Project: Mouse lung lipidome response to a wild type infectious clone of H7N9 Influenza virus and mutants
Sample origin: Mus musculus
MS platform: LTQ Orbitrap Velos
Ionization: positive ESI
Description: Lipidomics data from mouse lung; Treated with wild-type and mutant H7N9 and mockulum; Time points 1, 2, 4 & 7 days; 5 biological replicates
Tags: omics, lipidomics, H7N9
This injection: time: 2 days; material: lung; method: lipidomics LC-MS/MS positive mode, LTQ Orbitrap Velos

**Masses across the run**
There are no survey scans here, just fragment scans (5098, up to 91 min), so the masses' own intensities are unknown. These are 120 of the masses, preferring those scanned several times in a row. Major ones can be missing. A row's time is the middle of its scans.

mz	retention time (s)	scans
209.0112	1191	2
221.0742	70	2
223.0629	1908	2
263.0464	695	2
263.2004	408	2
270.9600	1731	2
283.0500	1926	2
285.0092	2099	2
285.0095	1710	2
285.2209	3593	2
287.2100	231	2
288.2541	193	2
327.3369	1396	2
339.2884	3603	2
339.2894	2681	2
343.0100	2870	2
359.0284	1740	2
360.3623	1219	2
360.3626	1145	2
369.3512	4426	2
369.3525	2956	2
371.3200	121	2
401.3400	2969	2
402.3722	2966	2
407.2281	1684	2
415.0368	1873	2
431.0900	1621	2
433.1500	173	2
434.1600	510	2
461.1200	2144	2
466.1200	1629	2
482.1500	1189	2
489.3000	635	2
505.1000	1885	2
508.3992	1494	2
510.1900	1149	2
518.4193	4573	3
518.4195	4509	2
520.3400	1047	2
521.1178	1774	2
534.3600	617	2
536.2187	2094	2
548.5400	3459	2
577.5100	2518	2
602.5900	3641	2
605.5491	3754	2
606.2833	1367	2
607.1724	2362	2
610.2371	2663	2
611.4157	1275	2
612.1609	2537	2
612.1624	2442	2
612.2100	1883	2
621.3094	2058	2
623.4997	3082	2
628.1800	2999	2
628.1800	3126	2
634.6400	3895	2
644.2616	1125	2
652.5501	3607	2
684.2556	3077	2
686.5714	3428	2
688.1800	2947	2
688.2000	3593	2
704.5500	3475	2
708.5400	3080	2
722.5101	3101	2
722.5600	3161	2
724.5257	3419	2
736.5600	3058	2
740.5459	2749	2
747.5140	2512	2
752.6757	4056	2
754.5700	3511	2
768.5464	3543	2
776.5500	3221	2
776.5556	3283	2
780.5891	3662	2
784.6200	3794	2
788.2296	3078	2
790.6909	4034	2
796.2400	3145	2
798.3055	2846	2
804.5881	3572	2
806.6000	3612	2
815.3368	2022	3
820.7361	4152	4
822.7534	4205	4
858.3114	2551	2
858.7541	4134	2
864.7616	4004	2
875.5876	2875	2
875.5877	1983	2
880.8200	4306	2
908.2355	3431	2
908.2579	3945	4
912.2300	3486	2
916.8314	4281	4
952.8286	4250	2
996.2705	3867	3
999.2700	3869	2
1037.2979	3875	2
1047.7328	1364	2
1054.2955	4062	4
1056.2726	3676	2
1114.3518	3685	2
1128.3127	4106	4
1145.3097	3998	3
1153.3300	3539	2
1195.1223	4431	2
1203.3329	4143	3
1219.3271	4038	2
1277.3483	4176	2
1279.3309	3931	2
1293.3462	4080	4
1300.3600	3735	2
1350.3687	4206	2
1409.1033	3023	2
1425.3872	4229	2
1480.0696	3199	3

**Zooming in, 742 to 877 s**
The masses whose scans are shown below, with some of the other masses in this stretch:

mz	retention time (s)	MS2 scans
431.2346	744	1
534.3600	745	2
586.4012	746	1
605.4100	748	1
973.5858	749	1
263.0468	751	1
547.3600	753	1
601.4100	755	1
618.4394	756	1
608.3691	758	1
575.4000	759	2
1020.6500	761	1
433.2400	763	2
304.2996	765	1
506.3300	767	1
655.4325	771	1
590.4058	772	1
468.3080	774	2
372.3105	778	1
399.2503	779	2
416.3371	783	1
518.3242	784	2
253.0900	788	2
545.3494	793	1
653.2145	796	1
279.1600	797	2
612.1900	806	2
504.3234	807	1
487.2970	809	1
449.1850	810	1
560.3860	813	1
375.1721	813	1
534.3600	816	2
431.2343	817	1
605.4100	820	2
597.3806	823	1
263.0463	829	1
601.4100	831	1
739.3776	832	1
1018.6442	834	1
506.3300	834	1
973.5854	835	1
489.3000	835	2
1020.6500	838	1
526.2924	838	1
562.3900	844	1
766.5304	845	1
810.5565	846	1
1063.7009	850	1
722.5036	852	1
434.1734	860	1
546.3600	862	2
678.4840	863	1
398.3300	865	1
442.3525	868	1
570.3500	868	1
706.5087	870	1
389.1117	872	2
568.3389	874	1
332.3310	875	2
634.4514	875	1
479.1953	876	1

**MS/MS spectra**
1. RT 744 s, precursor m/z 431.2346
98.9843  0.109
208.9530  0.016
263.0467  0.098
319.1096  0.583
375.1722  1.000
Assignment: Precursor loses C4H8 to 375.1722. Candidate ion formulas, none certain: C25H36O4P+, score 0.12. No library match.

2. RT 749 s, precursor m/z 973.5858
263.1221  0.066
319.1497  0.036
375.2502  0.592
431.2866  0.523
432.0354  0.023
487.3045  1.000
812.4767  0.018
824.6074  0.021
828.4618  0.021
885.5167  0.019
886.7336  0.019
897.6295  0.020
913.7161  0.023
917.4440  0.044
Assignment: Tentative composition C58H87O8P2+. Another ion of the same compound would help confirm this.

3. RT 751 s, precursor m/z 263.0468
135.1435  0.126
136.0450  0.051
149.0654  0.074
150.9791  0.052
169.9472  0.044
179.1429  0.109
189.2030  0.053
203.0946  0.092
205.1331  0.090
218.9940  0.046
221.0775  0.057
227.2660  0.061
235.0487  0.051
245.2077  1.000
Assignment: Tentative composition C13H12O4P+. This scan alone may not settle the call. Some main peaks are unassigned, so the spectrum may be mixed.

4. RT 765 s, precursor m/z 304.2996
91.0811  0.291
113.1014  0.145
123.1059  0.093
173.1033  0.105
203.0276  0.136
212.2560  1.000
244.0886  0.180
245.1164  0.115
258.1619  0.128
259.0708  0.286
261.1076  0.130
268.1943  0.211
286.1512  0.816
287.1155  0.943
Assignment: Composition C21H38N+; not identified further. This scan alone may not settle the call.

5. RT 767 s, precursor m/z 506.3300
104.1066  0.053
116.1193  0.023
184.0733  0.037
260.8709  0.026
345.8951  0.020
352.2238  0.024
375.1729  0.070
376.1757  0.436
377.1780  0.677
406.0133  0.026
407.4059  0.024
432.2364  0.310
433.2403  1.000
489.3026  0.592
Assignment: Precursor loses NH3 to 489.3026. By mass alone: 104.1066 C5H14NO+. No formula scored well. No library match.

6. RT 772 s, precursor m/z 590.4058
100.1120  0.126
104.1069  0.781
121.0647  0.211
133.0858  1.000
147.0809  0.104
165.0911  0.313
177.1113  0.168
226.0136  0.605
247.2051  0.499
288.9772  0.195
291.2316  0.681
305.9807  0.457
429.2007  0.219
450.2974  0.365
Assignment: By mass alone: 104.1069 C5H14NO+, 100.1120 C6H14N+. Often a marker: 104.1069 (choline); isomers are possible. No formula scored well. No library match.

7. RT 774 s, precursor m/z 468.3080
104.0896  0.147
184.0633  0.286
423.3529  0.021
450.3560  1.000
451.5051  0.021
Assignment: Composition C22H47NO7P+; not identified further. This scan alone may not settle the call. Some main peaks are unassigned, so the spectrum may be mixed.

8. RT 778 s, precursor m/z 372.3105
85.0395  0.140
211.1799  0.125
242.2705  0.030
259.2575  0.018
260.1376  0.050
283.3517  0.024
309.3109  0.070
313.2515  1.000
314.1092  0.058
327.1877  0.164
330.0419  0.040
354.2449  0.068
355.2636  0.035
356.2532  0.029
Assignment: Tentative composition C21H42NO4+. This scan alone may not settle the call. Some main peaks are unassigned, so the spectrum may be mixed.

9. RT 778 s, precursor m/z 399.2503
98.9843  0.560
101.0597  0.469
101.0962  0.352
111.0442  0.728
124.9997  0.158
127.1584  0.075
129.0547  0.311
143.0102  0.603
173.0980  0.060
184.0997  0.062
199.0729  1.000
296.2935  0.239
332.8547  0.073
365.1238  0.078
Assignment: Tentative composition C18H40O7P+. This spectrum alone may not be enough to confirm it. (p = 0.64).
Annotated peaks: 199.0729 = C6H16O5P+ | 143.0102 = C2H8O5P+ | 129.0547 = C6H9O3+ | 124.9997 = C2H6O4P+ | 111.0442 = C6H7O2+ | 101.0962 = C6H13O+ | 101.0597 = C5H9O2+ | 98.9843 = H4O4P+
Candidates for C18H39O7P [M+H]+, with the chance of each: Tri(butoxyethyl)phosphate, CCCCOCCOP(=O)(OCCOCCCC)OCCOCCCC, p=0.43 | not listed, p=0.57

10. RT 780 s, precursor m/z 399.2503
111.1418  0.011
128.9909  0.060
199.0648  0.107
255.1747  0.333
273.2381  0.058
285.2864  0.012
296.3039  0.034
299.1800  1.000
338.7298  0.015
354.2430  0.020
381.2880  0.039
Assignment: Composition C18H40O7P+; not identified further. This scan alone may not settle the call.

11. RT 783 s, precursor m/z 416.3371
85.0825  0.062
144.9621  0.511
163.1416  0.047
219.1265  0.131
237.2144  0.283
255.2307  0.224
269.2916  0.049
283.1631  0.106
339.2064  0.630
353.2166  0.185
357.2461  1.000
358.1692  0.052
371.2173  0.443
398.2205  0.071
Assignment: Tentative composition C23H46NO5+. This scan alone may not settle the call.

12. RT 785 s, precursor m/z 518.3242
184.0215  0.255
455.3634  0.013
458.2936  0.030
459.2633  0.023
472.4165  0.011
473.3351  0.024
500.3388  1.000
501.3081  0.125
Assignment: Composition C26H49NO7P+; not identified further. This scan alone may not settle the call. Some main peaks are unassigned, so the spectrum may be mixed.

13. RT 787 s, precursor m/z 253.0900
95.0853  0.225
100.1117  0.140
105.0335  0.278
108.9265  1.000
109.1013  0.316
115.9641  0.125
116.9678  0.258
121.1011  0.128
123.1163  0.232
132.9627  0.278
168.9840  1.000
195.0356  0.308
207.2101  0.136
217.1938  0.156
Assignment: By mass alone: 123.1163 C9H15+, 121.1011 C9H13+, 109.1013 C8H13+, 95.0853 C7H11+. No formula scored well. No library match.

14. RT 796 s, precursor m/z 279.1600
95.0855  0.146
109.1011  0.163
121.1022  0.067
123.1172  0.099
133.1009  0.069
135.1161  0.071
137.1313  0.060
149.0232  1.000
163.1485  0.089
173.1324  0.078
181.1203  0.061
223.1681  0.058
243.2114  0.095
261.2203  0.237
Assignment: Ion C16H23O4+, likely [M+H]+ of C16H22O4; structure open. (p = 0.89). Class: Benzene and substituted derivatives. This scan alone may not settle the call.
Annotated peaks: 223.1681 = C14H23O2+ | 173.1324 = C13H17+ | 163.1485 = C12H19+ | 149.0232 = C8H5O3+ | 135.1161 = C10H15+ | 133.1009 = C10H13+ | 123.1172 = C9H15+ | 121.1022 = C9H13+ | 109.1011 = C8H13+ | 95.0855 = C7H11+

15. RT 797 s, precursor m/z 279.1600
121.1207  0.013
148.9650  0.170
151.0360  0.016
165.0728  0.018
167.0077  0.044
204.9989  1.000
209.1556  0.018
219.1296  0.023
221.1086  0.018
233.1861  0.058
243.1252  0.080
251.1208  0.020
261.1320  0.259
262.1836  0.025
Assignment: Tentative composition C16H23O4+. This scan alone may not settle the call. Some main peaks are unassigned, so the spectrum may be mixed.

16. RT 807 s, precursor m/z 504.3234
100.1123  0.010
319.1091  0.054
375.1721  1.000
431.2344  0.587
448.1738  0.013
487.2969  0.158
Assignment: Tentative composition C29H47NO4P+. (p = 0.59).
Annotated peaks: 487.2969 = C29H44O4P+ | 431.2344 = C25H36O4P+ | 375.1721 = C21H28O4P+ | 319.1091 = C17H20O4P+
Candidates for C29H43O4P [M+NH4]+, with the chance of each: CC(C)(C)c1cc2c(c(C(C)(C)C)c1)OP(=O)(O)Oc1c(cc(C(C)(C)C)cc1C(C)(C)C)C2, p=0.29 | not listed, p=0.71

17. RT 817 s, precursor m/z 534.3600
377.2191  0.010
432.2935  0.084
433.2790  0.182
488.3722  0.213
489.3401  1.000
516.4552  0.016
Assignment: Precursor loses CH3NO to 489.3401. Candidate ion formulas, none certain: C31H52NO4S+, score 0.69; C27H52NO9+, score 0.13. If right, neutral C31H51NO4S, [M+H]+. Under C31H52NO4S+: peaks explained: 489.3401 C30H49O3S+, 488.3722 C30H50NO4+, 433.2790 C26H41O3S+, 432.2935 C26H42NO2S+. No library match.

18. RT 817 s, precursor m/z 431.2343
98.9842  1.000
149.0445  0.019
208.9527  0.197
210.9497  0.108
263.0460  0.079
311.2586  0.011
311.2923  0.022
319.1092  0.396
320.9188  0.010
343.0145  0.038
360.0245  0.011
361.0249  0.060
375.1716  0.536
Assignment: Precursor loses C4H8 to 375.1716. Candidate ion formulas, none certain: C25H36O4P+, score 0.38. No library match.

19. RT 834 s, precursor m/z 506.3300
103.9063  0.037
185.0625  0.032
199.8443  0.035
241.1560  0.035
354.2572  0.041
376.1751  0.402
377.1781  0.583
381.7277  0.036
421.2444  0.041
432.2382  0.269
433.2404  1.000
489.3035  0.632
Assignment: Precursor loses NH3 to 489.3035. Candidate ion formulas, none certain: C29H48NO4S+, score 0.25. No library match.

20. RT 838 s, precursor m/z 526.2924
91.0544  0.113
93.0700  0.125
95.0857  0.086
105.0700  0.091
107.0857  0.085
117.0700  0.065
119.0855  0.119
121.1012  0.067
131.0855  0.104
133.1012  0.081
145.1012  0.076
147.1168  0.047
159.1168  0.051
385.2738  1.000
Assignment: [M+H]+ of LPE 22:6, C27H44NO7P (rule-based lipid annotation).
Annotated peaks: 385.2738 = C25H37O3+ | 159.1168 = C12H15+ | 147.1168 = C11H15+ | 145.1012 = C11H13+ | 133.1012 = C10H13+ | 131.0855 = C10H11+ | 121.1012 = C9H13+ | 119.0855 = C9H11+ | 117.0700 = C9H9+ | 107.0857 = C8H11+ | 105.0700 = C8H9+ | 95.0857 = C7H11+ | 93.0700 = C7H9+ | 91.0544 = C7H7+

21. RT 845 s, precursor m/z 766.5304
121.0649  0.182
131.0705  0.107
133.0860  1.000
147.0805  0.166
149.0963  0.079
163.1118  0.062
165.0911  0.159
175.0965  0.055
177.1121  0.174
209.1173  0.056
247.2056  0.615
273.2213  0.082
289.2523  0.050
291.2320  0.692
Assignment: Tentatively CCCCCCCCCc1ccc(OCCOCCOCCOCCOCCOCCOCCOCCOCCOCCOCCOCCO)cc1 or a related isomer (C39H72O13, [M+NH4]+). (p = 0.53).
Annotated peaks: 291.2320 = C19H31O2+ | 289.2523 = C20H33O+ | 273.2213 = C19H29O+ | 247.2056 = C17H27O+ | 209.1173 = C12H17O3+ | 177.1121 = C8H17O4+ | 175.0965 = C8H15O4+ | 165.0911 = C10H13O2+ | 163.1118 = C11H15O+ | 149.0963 = C10H13O+ | 147.0805 = C10H11O+ | 133.0860 = C6H13O3+ | 131.0705 = C6H11O3+ | 121.0649 = C8H9O+
Candidates for C39H72O13 [M+NH4]+, with the chance of each: CCCCCCCCCc1ccc(OCCOCCOCCOCCOCCOCCOCCOCCOCCOCCOCCOCCO)cc1, p=0.20 | CCC(C)CCC(CC)c1ccc(OCCOCCOCCOCCOCCOCCOCCOCCOCCOCCOCCOCCO)cc1, p=0.04 | CCCCCCC(C)(C)c1ccc(OCCOCCOCCOCCOCCOCCOCCOCCOCCOCCOCCOCCO)cc1, p=0.03 | not listed, p=0.73

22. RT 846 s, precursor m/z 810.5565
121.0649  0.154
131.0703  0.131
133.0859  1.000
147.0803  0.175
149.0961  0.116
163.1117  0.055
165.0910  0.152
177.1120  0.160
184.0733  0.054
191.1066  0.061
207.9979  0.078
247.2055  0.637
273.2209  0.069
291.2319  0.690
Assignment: Tentatively CCCCCCCCCc1ccc(OCCOCCOCCOCCOCCOCCOCCOCCOCCOCCOCCOCCOCCO)cc1 or a related isomer (C41H76O14, [M+NH4]+). (p = 0.53).
Annotated peaks: 291.2319 = C19H31O2+ | 273.2209 = C19H29O+ | 247.2055 = C17H27O+ | 191.1066 = C12H15O2+ | 177.1120 = C8H17O4+ | 165.0910 = C10H13O2+ | 163.1117 = C11H15O+ | 149.0961 = C10H13O+ | 147.0803 = C10H11O+ | 133.0859 = C6H13O3+ | 131.0703 = C6H11O3+ | 121.0649 = C8H9O+
Candidates for C41H76O14 [M+NH4]+, with the chance of each: CCCCCCCCCc1ccc(OCCOCCOCCOCCOCCOCCOCCOCCOCCOCCOCCOCCOCCO)cc1, p=0.22 | CCC(C)CCC(CC)c1ccc(OCCOCCOCCOCCOCCOCCOCCOCCOCCOCCOCCOCCOCCO)cc1, p=0.06 | CCCCCCC(C)(C)c1ccc(OCCOCCOCCOCCOCCOCCOCCOCCOCCOCCOCCOCCOCCO)cc1, p=0.05 | CCCCCC(C)(CC)c1ccc(OCCOCCOCCOCCOCCOCCOCCOCCOCCOCCOCCOCCOCCO)cc1, p=0.04 | not listed, p=0.63

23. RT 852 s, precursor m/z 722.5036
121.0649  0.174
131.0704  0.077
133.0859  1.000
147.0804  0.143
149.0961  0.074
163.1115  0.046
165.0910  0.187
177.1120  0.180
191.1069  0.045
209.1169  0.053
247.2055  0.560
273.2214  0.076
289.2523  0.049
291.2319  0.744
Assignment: Tentatively CCCCCCCCCc1ccc(OCCOCCOCCOCCOCCOCCOCCOCCOCCOCCOCCO)cc1 or a related isomer (C37H68O12, [M+NH4]+). (p = 0.53). Class: Phenol ethers.
Annotated peaks: 291.2319 = C19H31O2+ | 289.2523 = C20H33O+ | 273.2214 = C19H29O+ | 247.2055 = C17H27O+ | 209.1169 = C12H17O3+ | 191.1069 = C12H15O2+ | 177.1120 = C8H17O4+ | 165.0910 = C10H13O2+ | 163.1115 = C11H15O+ | 149.0961 = C10H13O+ | 147.0804 = C10H11O+ | 133.0859 = C6H13O3+ | 131.0704 = C6H11O3+ | 121.0649 = C8H9O+
Candidates for C37H68O12 [M+NH4]+, with the chance of each: CCCCCCCCCc1ccc(OCCOCCOCCOCCOCCOCCOCCOCCOCCOCCOCCO)cc1, p=0.22 | CCCCCCC(C)(C)c1ccc(OCCOCCOCCOCCOCCOCCOCCOCCOCCOCCOCCO)cc1, p=0.05 | CCC(C)CCC(CC)c1ccc(OCCOCCOCCOCCOCCOCCOCCOCCOCCOCCOCCO)cc1, p=0.05 | CCCCCC(C)(CC)c1ccc(OCCOCCOCCOCCOCCOCCOCCOCCOCCOCCOCCO)cc1, p=0.04 | not listed, p=0.64

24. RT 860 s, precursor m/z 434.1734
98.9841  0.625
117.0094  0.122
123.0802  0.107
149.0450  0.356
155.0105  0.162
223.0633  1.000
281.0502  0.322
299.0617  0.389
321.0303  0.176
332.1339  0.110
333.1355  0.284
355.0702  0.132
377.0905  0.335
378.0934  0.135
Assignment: No formula scored well. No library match.

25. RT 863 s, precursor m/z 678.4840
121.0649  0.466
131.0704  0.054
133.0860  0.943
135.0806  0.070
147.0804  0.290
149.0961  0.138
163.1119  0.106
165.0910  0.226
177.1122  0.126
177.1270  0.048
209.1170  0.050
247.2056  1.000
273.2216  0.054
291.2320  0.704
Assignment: Candidate ion formulas, none certain: C39H69NO6P+, score 0.64. Under C39H69NO6P+: assigned product ions: 291.2320 C19H31O2+, 273.2216 C19H29O+, 247.2056 C17H27O+, 209.1170 C12H17O3+, 177.1270 C12H17O+, 165.0910 C10H13O2+, 163.1119 C11H15O+, 149.0961 C10H13O+, 147.0804 C10H11O+, 135.0806 C9H11O+, 131.0704 C6H11O3+, 121.0649 C8H9O+. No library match.

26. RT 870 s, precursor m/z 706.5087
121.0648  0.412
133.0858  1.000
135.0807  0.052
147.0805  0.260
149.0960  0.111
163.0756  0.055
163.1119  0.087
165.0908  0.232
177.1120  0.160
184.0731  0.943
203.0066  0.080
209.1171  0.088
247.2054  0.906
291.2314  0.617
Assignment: By mass alone: 163.1119 C11H15O+, 135.0807 C9H11O+, 121.0648 C8H9O+. No formula scored well. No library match.

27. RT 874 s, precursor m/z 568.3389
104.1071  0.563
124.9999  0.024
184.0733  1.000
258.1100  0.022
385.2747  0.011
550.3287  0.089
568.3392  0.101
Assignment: lysophosphatidylcholine; LPC 22:6; C30H50NO7P; [M+H]+.
Annotated peaks: 568.3392 = C30H51NO7P+ (precursor) | 550.3287 = C30H49NO6P+ | 184.0733 = C5H15NO4P+ | 104.1071 = C5H14NO+

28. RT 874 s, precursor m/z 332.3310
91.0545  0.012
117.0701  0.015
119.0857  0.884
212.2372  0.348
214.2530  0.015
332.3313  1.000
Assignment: Composition C23H42N+; not identified further. (p = 1.00).
Annotated peaks: 332.3313 = C23H42N+ (precursor) | 212.2372 = C14H30N+ | 119.0857 = C9H11+

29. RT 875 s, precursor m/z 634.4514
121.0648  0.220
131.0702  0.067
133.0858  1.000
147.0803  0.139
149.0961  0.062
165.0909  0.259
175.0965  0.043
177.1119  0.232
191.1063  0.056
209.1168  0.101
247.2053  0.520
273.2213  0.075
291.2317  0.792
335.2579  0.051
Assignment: Nonoxynol-9, CCCCCCCCCc1ccc(OCCOCCOCCOCCOCCOCCOCCOCCOCCO)cc1 or a close isomer (C33H60O10, [M+NH4]+). (p = 0.97).
Annotated peaks: 335.2579 = C21H35O3+ | 291.2317 = C19H31O2+ | 273.2213 = C19H29O+ | 247.2053 = C17H27O+ | 209.1168 = C12H17O3+ | 191.1063 = C12H15O2+ | 177.1119 = C8H17O4+ | 175.0965 = C8H15O4+ | 165.0909 = C10H13O2+ | 149.0961 = C10H13O+ | 147.0803 = C10H11O+ | 133.0858 = C6H13O3+ | 131.0702 = C6H11O3+ | 121.0648 = C8H9O+
Candidates for C33H60O10 [M+NH4]+, with the chance of each: Nonoxynol-9, CCCCCCCCCc1ccc(OCCOCCOCCOCCOCCOCCOCCOCCOCCO)cc1, p=0.26 | CCC(C)CCC(CC)c1ccc(OCCOCCOCCOCCOCCOCCOCCOCCOCCO)cc1, p=0.07 | CCC(C)CC(C)(CC)c1ccc(OCCOCCOCCOCCOCCOCCOCCOCCOCCO)cc1, p=0.06 | CCCCCCC(C)(C)c1ccc(OCCOCCOCCOCCOCCOCCOCCOCCOCCO)cc1, p=0.05 | not listed, p=0.56

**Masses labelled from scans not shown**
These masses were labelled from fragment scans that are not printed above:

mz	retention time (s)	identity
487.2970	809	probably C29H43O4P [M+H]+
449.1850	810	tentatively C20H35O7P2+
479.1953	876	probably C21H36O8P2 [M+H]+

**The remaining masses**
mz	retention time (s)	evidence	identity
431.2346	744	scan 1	unassigned
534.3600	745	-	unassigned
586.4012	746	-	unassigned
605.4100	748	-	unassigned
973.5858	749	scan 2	tentatively C58H87O8P2+
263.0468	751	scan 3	tentatively C13H12O4P+ (the spectrum may be mixed)
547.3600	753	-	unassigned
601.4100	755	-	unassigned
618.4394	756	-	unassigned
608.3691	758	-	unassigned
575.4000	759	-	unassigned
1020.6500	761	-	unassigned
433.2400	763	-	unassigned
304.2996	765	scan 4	probably C21H38N+
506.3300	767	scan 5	unassigned
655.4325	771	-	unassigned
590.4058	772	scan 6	unassigned
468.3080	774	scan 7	probably C22H47NO7P+ (the spectrum may be mixed)
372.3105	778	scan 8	tentatively C21H42NO4+ (the spectrum may be mixed)
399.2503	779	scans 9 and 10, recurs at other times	tentatively C18H40O7P+ (perhaps background, or a peak's tail)
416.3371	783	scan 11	tentatively C23H46NO5+
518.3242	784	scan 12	probably C26H49NO7P+ (the spectrum may be mixed)
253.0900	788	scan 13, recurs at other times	unassigned (perhaps background, or a peak's tail)
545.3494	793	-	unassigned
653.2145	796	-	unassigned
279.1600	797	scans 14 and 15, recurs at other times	probably C16H22O4 [M+H]+ (perhaps background, or a peak's tail)
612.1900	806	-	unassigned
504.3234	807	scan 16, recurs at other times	tentatively C29H47NO4P+ (perhaps background, or a peak's tail)
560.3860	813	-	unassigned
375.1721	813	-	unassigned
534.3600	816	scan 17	unassigned
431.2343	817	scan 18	unassigned
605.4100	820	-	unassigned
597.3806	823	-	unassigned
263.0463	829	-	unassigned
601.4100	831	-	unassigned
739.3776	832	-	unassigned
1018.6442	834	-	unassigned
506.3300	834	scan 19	unassigned
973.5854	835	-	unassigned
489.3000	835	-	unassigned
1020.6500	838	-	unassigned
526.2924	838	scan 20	LPE 22:6, C27H44NO7P [M+H]+
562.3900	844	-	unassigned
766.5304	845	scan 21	tentatively CCCCCCCCCc1ccc(OCCOCCOCCOCCOCCOCCOCCOCCOCCOCCOCCOCCO)cc1 or an isomer, C39H72O13 [M+NH4]+, usually a lab contaminant
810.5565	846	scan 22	tentatively CCCCCCCCCc1ccc(OCCOCCOCCOCCOCCOCCOCCOCCOCCOCCOCCOCCOCCO)cc1 or an isomer, C41H76O14 [M+NH4]+, usually a lab contaminant
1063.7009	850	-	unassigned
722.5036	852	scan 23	tentatively CCCCCCCCCc1ccc(OCCOCCOCCOCCOCCOCCOCCOCCOCCOCCOCCO)cc1 or an isomer, C37H68O12 [M+NH4]+, usually a lab contaminant
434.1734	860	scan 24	unassigned
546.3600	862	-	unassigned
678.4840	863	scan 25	unassigned
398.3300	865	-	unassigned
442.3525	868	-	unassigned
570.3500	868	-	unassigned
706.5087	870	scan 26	unassigned
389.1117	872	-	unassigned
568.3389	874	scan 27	LPC 22:6, C30H50NO7P [M+H]+
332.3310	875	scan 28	C23H42N+
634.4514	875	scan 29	Nonoxynol-9 or an isomer, C33H60O10 [M+NH4]+, usually a lab contaminant